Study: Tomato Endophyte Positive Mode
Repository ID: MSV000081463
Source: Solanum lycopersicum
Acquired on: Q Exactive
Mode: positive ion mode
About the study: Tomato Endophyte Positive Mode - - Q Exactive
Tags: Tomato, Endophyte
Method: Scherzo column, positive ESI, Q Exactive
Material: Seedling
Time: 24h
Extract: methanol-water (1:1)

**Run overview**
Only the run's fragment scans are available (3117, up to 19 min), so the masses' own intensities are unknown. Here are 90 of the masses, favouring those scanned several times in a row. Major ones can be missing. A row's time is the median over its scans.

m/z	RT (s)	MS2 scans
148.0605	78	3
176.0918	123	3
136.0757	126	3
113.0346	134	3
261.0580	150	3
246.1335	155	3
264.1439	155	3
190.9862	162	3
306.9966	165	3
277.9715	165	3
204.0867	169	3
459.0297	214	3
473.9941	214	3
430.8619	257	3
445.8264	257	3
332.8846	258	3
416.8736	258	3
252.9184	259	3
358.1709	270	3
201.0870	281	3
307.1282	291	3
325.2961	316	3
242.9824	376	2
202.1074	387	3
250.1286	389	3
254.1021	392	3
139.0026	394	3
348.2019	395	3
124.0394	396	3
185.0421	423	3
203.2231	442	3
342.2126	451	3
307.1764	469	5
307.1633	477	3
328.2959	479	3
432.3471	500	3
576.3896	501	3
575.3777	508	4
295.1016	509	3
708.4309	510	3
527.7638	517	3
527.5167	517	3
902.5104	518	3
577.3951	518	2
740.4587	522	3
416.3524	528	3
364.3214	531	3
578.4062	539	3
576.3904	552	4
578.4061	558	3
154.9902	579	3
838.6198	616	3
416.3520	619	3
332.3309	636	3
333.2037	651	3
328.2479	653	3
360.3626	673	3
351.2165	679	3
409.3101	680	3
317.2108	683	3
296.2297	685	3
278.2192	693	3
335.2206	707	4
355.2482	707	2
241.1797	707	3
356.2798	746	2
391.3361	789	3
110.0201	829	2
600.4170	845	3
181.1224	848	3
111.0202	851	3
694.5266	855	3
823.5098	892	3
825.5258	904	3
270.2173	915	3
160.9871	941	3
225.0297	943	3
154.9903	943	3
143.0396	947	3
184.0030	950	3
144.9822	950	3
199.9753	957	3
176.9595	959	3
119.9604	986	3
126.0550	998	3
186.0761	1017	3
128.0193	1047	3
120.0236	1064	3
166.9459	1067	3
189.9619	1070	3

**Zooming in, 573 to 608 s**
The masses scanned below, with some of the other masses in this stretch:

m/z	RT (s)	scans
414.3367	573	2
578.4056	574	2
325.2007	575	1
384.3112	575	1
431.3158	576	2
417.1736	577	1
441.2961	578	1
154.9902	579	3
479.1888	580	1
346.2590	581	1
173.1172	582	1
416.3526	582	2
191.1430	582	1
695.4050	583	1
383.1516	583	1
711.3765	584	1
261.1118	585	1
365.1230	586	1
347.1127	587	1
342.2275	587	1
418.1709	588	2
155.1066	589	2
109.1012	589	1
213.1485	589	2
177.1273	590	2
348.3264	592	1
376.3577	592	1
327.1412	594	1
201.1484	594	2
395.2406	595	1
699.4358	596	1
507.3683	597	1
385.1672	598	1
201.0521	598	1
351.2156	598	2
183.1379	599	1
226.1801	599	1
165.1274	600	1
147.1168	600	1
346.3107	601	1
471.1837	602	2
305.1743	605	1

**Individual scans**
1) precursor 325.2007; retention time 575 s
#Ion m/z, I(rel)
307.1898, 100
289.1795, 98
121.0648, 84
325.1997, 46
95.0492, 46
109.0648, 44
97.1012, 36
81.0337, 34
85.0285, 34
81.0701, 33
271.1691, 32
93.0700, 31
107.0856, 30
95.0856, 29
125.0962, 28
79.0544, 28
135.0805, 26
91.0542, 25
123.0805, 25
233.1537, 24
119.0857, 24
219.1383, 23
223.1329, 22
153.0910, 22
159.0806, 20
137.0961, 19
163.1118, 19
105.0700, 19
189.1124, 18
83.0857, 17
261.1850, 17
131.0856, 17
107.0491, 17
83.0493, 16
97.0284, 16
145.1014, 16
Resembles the [M+H-2H2O]+ spectrum of FA 18:2;O3 (m/z 293.2111); the precursor differs by +O2. Ion formula C18H29O5+. The scaffold is a hypothesis.
Fragment ions: m/z 79.0544 C6H7+; m/z 81.0701 C6H9+; m/z 83.0857 C6H11+; m/z 91.0542 C7H7+; m/z 93.0700 C7H9+; m/z 95.0492 C6H7O+; m/z 95.0856 C7H11+; m/z 97.1012 C7H13+; m/z 105.0700 C8H9+; m/z 107.0491 C7H7O+; m/z 107.0856 C8H11+; m/z 109.0648 C7H9O+; m/z 119.0857 C9H11+; m/z 121.0648 C8H9O+; m/z 123.0805 C8H11O+; m/z 125.0962 C8H13O+; m/z 131.0856 C10H11+ (C8H18O5 lost); m/z 135.0805 C9H11O+ (C9H18O4 lost); m/z 137.0961 C9H13O+ (C9H16O4 lost); m/z 145.1014 C11H13+ (C7H16O5 lost); m/z 153.0910 C9H13O2+ (C9H16O3 lost); m/z 163.1118 C11H15O+ (C7H14O4 lost); m/z 189.1124 C9H17O4+ (C9H12O lost); m/z 261.1850 C17H25O2+ (CH2O2 + H2O lost); m/z 271.1691 C18H23O2+ (3 H2O lost); m/z 289.1795 C18H25O3+ (2 H2O lost); m/z 307.1898 C18H27O4+ (H2O lost); m/z 325.1997 C18H29O5+ (precursor)

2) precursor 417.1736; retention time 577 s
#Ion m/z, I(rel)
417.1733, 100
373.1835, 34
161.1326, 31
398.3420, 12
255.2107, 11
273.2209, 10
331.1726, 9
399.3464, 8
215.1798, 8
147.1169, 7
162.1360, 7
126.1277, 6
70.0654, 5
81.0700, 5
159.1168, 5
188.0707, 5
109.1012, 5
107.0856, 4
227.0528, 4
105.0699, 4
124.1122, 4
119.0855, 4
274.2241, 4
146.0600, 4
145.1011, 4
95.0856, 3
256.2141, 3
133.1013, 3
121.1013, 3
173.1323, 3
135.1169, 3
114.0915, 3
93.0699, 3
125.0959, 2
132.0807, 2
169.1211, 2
Mass differences fit CO2 to 373.1835, C3H2O3 to 331.1726. Fragments with one fitting formula: 173.1323 C13H17+, 161.1326 C12H17+, 159.1168 C12H15+, 147.1169 C11H15+, 145.1011 C11H13+, 135.1169 C10H15+, 133.1013 C10H13+, 132.0807 C9H10N+, 126.1277 C8H16N+, 125.0959 C8H13O+, 124.1122 C8H14N+, 121.1013 C9H13+, 119.0855 C9H11+, 114.0915 C6H12NO+, 109.1012 C8H13+, 107.0856 C8H11+, 105.0699 C8H9+, 95.0856 C7H11+, 93.0699 C7H9+, 81.0700 C6H9+, 70.0654 C4H8N+. No confident formula. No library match.

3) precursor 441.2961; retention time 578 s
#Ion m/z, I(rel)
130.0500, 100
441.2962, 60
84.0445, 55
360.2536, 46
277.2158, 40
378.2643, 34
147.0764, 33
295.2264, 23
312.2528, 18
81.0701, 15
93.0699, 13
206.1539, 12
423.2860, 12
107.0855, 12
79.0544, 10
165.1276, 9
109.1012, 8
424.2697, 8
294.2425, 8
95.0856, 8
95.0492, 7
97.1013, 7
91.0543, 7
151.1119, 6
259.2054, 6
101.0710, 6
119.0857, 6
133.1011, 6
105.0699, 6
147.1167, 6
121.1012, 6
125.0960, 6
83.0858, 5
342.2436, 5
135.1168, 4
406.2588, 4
Likely formula C23H40N2O6 ([M+H]+, ion C23H41N2O6+). Likely class: Carboxylic acids and derivatives.
Fragment ions: m/z 79.0544 C6H7+; m/z 81.0701 C6H9+; m/z 83.0858 C6H11+; m/z 84.0445 C4H6NO+; m/z 91.0543 C7H7+; m/z 93.0699 C7H9+; m/z 95.0492 C6H7O+; m/z 95.0856 C7H11+; m/z 97.1013 C7H13+; m/z 101.0710 C4H9N2O+; m/z 105.0699 C8H9+; m/z 107.0855 C8H11+; m/z 109.1012 C8H13+; m/z 119.0857 C9H11+; m/z 121.1012 C9H13+; m/z 125.0960 C8H13O+; m/z 130.0500 C5H8NO3+; m/z 133.1011 C10H13+; m/z 135.1168 C10H15+; m/z 147.0764 C5H11N2O3+; m/z 147.1167 C11H15+; m/z 151.1119 C10H15O+; m/z 165.1276 C11H17O+; m/z 206.1539 C13H20NO+; m/z 259.2054 C18H27O+ (C5H14N2O5 lost); m/z 277.2158 C18H29O2+ (C5H12N2O4 lost); m/z 294.2425 C18H32NO2+ (C5H9NO4 lost); m/z 295.2264 C18H31O3+ (C5H10N2O3 lost); m/z 312.2528 C18H34NO3+ (C5H7NO3 lost); m/z 342.2436 C22H32NO2+; m/z 360.2536 C22H34NO3+; m/z 378.2643 C22H36NO4+ (CH5NO2 lost); m/z 423.2860 C23H39N2O5+ (H2O lost); m/z 424.2697 C23H38NO6+ (NH3 lost); m/z 441.2962 C23H41N2O6+ (precursor)

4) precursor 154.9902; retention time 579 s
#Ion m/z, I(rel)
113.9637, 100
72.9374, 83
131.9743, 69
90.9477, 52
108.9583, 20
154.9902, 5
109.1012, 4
Likely inorganic or metal-containing ion.

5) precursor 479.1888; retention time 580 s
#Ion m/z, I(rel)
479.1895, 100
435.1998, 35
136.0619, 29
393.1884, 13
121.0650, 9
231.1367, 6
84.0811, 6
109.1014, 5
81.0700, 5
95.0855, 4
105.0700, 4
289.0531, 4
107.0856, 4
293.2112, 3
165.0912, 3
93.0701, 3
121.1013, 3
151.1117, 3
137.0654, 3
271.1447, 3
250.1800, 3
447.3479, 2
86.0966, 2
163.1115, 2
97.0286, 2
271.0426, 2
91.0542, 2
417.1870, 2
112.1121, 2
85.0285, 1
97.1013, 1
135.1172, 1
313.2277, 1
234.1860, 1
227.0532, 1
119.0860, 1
Mass differences fit CO2 to 435.1998, C3H2O3 to 393.1884. Fragments with one fitting formula: 151.1117 C10H15O+, 136.0619 C5H6N5+, 121.1013 C9H13+, 121.0650 C8H9O+, 112.1121 C7H14N+, 109.1014 C8H13+, 107.0856 C8H11+, 105.0700 C8H9+, 97.0286 C5H5O2+, 95.0855 C7H11+, 93.0701 C7H9+, 91.0542 C7H7+, 86.0966 C5H12N+, 84.0811 C5H10N+, 81.0700 C6H9+. No confident formula. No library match.

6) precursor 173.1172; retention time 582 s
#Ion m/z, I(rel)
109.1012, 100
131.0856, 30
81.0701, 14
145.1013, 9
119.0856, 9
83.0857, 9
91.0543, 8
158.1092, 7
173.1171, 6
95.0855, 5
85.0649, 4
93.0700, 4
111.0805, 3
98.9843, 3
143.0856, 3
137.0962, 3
Likely formula C9H16O3 ([M+H]+, ion C9H17O3+).
Fragment ions: m/z 81.0701 C6H9+ (C3H8O3 lost); m/z 83.0857 C6H11+ (C3H6O3 lost); m/z 91.0543 C7H7+; m/z 95.0855 C7H11+ (C2H6O3 lost); m/z 109.1012 C8H13+ (CH2O2 + H2O lost); m/z 119.0856 C9H11+ (3 H2O lost); m/z 173.1171 C9H17O3+ (precursor)
Candidates for C9H16O3 [M+H]+, with the chance of each: 8% FA 9:1+1O, O=CCCCCCCCC(=O)O; 3% 8-oxo-nonanoic acid, CC(=O)CCCCCCC(=O)O; 89% none of these

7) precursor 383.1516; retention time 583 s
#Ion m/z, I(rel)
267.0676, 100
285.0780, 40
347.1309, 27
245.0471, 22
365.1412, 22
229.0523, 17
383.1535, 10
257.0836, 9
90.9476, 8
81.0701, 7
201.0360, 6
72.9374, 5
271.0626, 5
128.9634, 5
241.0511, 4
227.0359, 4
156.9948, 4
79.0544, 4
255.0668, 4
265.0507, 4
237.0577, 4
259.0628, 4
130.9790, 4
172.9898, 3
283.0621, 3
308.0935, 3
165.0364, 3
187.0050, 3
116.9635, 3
Probably not a sample metabolite as such: iron adduct ion, FeC18H31O5+.

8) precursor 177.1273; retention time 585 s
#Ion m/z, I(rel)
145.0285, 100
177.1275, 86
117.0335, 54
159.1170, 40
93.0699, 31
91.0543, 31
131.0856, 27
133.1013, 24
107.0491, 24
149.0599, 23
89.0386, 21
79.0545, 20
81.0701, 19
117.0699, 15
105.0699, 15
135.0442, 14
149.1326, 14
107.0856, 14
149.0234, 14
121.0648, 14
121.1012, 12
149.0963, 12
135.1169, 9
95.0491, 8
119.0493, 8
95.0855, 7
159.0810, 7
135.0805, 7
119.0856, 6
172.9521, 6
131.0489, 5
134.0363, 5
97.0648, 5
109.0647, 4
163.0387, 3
Composition C12H17O+; not identified further.
Fragment ions: m/z 79.0545 C6H7+ (C6H10O lost); m/z 81.0701 C6H9+ (C6H8O lost); m/z 89.0386 C7H5+ (C5H12O lost); m/z 91.0543 C7H7+ (C5H10O lost); m/z 93.0699 C7H9+ (C5H8O lost); m/z 95.0491 C6H7O+ (C6H10 lost); m/z 95.0855 C7H11+ (C5H6O lost); m/z 97.0648 C6H9O+ (C6H8 lost); m/z 105.0699 C8H9+ (C4H8O lost); m/z 107.0491 C7H7O+ (C5H10 lost); m/z 107.0856 C8H11+ (C4H6O lost); m/z 109.0647 C7H9O+ (C5H8 lost); m/z 117.0699 C9H9+ (C3H8O lost); m/z 119.0493 C8H7O+ (C4H10 lost); m/z 119.0856 C9H11+ (C3H6O lost); m/z 121.0648 C8H9O+ (C4H8 lost); m/z 121.1012 C9H13+ (C3H4O lost); m/z 131.0856 C10H11+ (C2H6O lost); m/z 133.1013 C10H13+ (C2H4O lost); m/z 135.0805 C9H11O+ (C3H6 lost); m/z 135.1169 C10H15+ (C2H2O lost); m/z 149.0963 C10H13O+ (C2H4 lost); m/z 149.1326 C11H17+ (CO lost); m/z 159.1170 C12H15+ (H2O lost); m/z 177.1275 C12H17O+ (precursor)

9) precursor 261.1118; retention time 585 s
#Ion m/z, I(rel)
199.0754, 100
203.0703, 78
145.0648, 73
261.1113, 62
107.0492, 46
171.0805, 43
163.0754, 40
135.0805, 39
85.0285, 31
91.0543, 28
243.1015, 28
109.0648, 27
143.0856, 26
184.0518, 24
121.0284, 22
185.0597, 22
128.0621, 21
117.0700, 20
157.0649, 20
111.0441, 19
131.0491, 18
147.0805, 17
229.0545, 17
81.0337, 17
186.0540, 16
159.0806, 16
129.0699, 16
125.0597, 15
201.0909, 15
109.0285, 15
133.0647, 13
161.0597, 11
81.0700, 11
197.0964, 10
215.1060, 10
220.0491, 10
Composition C15H17O4+; not identified further.
Fragment ions: m/z 81.0337 C5H5O+ (C10H12O3 lost); m/z 81.0700 C6H9+ (C9H8O4 lost); m/z 85.0285 C4H5O2+ (C11H12O2 lost); m/z 91.0543 C7H7+ (C8H10O4 lost); m/z 107.0492 C7H7O+ (C8H10O3 lost); m/z 109.0285 C6H5O2+ (C9H12O2 lost); m/z 109.0648 C7H9O+ (C8H8O3 lost); m/z 111.0441 C6H7O2+ (C9H10O2 lost); m/z 117.0700 C9H9+ (C6H8O4 lost); m/z 121.0284 C7H5O2+ (C8H12O2 lost); m/z 125.0597 C7H9O2+ (C8H8O2 lost); m/z 128.0621 C10H8+•; m/z 129.0699 C10H9+ (C5H8O4 lost); m/z 131.0491 C9H7O+ (C6H10O3 lost); m/z 133.0647 C9H9O+ (C6H8O3 lost); m/z 135.0805 C9H11O+ (C6H6O3 lost); m/z 143.0856 C11H11+ (C4H6O4 lost); m/z 145.0648 C10H9O+ (C5H8O3 lost); m/z 147.0805 C10H11O+ (C5H6O3 lost); m/z 157.0649 C11H9O+ (C4H8O3 lost); m/z 159.0806 C11H11O+ (C4H6O3 lost); m/z 161.0597 C10H9O2+ (C5H8O2 lost); m/z 163.0754 C10H11O2+ (C5H6O2 lost); m/z 171.0805 C12H11O+ (C3H6O3 lost); m/z 184.0518 C12H8O2+•; m/z 185.0597 C12H9O2+ (C3H8O2 lost); m/z 197.0964 C14H13O+ (CH2O2 + H2O lost); m/z 199.0754 C13H11O2+ (C2H6O2 lost); m/z 201.0909 C13H13O2+ (C2H4O2 lost); m/z 203.0703 C12H11O3+ (C3H6O lost); m/z 215.1060 C14H15O2+ (CH2O2 lost); m/z 243.1015 C15H15O3+ (H2O lost); m/z 261.1113 C15H17O4+ (precursor)

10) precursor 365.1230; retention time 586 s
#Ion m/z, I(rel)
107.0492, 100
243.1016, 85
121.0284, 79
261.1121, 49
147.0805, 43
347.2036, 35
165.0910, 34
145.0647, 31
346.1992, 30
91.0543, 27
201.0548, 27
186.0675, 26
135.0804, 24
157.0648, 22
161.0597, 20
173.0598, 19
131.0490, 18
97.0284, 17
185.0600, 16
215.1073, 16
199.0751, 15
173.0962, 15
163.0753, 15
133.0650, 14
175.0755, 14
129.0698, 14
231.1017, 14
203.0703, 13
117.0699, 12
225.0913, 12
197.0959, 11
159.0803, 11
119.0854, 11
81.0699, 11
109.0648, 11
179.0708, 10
Mass differences fit C6H10O5 to 203.0703, C6H12O6 to 185.0600. Candidate ion formulas, none certain: C18H21O8+ 0.84. Under C18H21O8+: assigned product ions: 261.1121 C15H17O4+, 243.1016 C15H15O3+, 231.1017 C14H15O3+, 225.0913 C15H13O2+, 215.1073 C14H15O2+, 203.0703 C12H11O3+, 201.0548 C12H9O3+, 199.0751 C13H11O2+, 197.0959 C14H13O+, 185.0600 C12H9O2+, 179.0708 C10H11O3+, 175.0755 C11H11O2+, 173.0962 C12H13O+, 173.0598 C11H9O2+, 165.0910 C10H13O2+, 163.0753 C10H11O2+, 161.0597 C10H9O2+, 159.0803 C11H11O+, 157.0648 C11H9O+, 147.0805 C10H11O+, 145.0647 C10H9O+, 135.0804 C9H11O+, 133.0650 C9H9O+, 131.0490 C9H7O+, 129.0698 C10H9+, 121.0284 C7H5O2+, 119.0854 C9H11+, 117.0699 C9H9+, 109.0648 C7H9O+, 107.0492 C7H7O+, 97.0284 C5H5O2+, 91.0543 C7H7+, 81.0699 C6H9+. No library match.

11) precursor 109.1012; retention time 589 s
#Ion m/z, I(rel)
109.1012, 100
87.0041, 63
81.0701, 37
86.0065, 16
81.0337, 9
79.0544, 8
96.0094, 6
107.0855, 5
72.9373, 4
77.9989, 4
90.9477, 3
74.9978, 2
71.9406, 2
Composition C8H13+; not identified further.

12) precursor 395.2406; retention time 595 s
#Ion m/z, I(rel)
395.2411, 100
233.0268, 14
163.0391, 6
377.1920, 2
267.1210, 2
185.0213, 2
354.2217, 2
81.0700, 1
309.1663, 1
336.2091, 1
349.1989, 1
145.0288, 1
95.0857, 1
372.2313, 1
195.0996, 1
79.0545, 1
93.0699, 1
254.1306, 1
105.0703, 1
Fragments with one fitting formula: 95.0857 C7H11+, 93.0699 C7H9+, 81.0700 C6H9+, 79.0545 C6H7+. No confident formula. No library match.

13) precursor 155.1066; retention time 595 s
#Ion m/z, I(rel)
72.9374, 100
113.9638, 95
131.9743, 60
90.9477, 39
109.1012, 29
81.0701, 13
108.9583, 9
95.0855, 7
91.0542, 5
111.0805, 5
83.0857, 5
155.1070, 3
Likely formula C9H14O2 ([M+H]+, ion C9H15O2+). Much of the strong signal is not assigned to this ion.

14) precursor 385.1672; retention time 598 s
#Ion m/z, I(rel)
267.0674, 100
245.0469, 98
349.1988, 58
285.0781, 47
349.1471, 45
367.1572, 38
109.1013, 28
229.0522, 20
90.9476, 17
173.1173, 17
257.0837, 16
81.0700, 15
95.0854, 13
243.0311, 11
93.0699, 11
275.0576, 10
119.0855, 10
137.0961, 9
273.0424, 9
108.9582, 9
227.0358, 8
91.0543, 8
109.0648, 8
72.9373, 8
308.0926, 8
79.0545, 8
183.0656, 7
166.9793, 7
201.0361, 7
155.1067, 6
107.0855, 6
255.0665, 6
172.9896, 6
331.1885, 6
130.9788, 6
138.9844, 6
Probably not a sample metabolite as such: iron adduct ion, FeC18H33O5+.

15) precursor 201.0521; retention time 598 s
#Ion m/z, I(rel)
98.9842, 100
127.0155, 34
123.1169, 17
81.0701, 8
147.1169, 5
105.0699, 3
Likely formula C5H13O6P ([M+H]+, ion C5H14O6P+). This spectrum alone may not be enough to confirm it.
Fragment ions: m/z 98.9842 H4O4P+ (C5H10O2 lost); m/z 127.0155 C2H8O4P+ (C3H6O2 lost)
Candidates for C5H13O6P [M+H]+, with the chance of each: 28% 2,3-dihydroxypropyl ethyl hydrogen phosphate, CCOP(=O)(O)OCC(O)CO; 14% 1,3-dihydroxypropan-2-yl ethyl hydrogen phosphate, CCOP(=O)(O)OC(CO)CO; 58% none of these

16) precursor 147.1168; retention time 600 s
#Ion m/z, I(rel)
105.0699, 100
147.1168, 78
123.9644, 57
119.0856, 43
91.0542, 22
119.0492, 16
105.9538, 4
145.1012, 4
Tentative composition C11H15+.
Fragment ions: m/z 91.0542 C7H7+ (C4H8 lost); m/z 105.0699 C8H9+ (C3H6 lost); m/z 119.0856 C9H11+ (C2H4 lost); m/z 147.1168 C11H15+ (precursor)

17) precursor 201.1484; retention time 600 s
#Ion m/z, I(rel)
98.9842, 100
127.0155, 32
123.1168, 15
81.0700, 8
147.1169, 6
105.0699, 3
Composition C11H21O3+; not identified further. A better scan would help confirm this. Much of the strong signal is not assigned to this ion.

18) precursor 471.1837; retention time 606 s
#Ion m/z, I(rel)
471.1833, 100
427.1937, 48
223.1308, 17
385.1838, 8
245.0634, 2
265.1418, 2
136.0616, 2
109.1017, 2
Likely formula C20H32O11 ([M+Na]+, ion C20H32NaO11+).
Fragment ions: m/z 223.1308 C11H20NaO3+; m/z 245.0634 C8H14NaO7+; m/z 265.1418 C13H22NaO4+; m/z 385.1838 C17H30NaO8+ (C3H2O3 lost); m/z 427.1937 C19H32NaO9+ (CO2 lost); m/z 471.1833 C20H32NaO11+ (precursor)

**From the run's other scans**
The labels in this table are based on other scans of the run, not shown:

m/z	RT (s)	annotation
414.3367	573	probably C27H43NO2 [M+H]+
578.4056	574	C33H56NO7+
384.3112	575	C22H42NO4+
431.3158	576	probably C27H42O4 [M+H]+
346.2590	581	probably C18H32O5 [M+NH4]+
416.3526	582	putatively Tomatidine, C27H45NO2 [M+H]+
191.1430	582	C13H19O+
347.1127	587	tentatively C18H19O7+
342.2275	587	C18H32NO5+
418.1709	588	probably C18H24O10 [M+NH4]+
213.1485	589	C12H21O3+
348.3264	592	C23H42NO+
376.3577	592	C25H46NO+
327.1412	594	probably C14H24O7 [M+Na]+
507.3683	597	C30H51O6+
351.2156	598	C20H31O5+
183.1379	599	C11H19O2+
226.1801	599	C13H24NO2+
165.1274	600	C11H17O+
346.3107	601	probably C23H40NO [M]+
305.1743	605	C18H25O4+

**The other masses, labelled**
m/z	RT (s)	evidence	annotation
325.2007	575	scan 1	C18H29O5+
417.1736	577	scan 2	unknown
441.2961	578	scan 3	probably C23H40N2O6 [M+H]+
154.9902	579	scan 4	probably an inorganic or metal-containing ion
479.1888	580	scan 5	unknown
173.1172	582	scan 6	probably C9H16O3 [M+H]+
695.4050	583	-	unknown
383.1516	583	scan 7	probably an iron adduct ion
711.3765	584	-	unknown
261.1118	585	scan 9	C15H17O4+
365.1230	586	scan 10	unknown
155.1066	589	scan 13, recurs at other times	probably C9H14O2 [M+H]+ (the spectrum may be mixed) (perhaps background, or a peak's tail)
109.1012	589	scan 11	probably C8H13+
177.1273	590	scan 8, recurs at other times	C12H17O+ (perhaps background, or a peak's tail)
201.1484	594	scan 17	probably C11H21O3+ (the spectrum may be mixed)
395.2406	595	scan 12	unknown
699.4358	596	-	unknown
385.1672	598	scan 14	probably an iron adduct ion
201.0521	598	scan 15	probably C5H13O6P [M+H]+
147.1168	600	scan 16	tentatively C11H15+
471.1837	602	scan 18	probably C20H32O11 [M+Na]+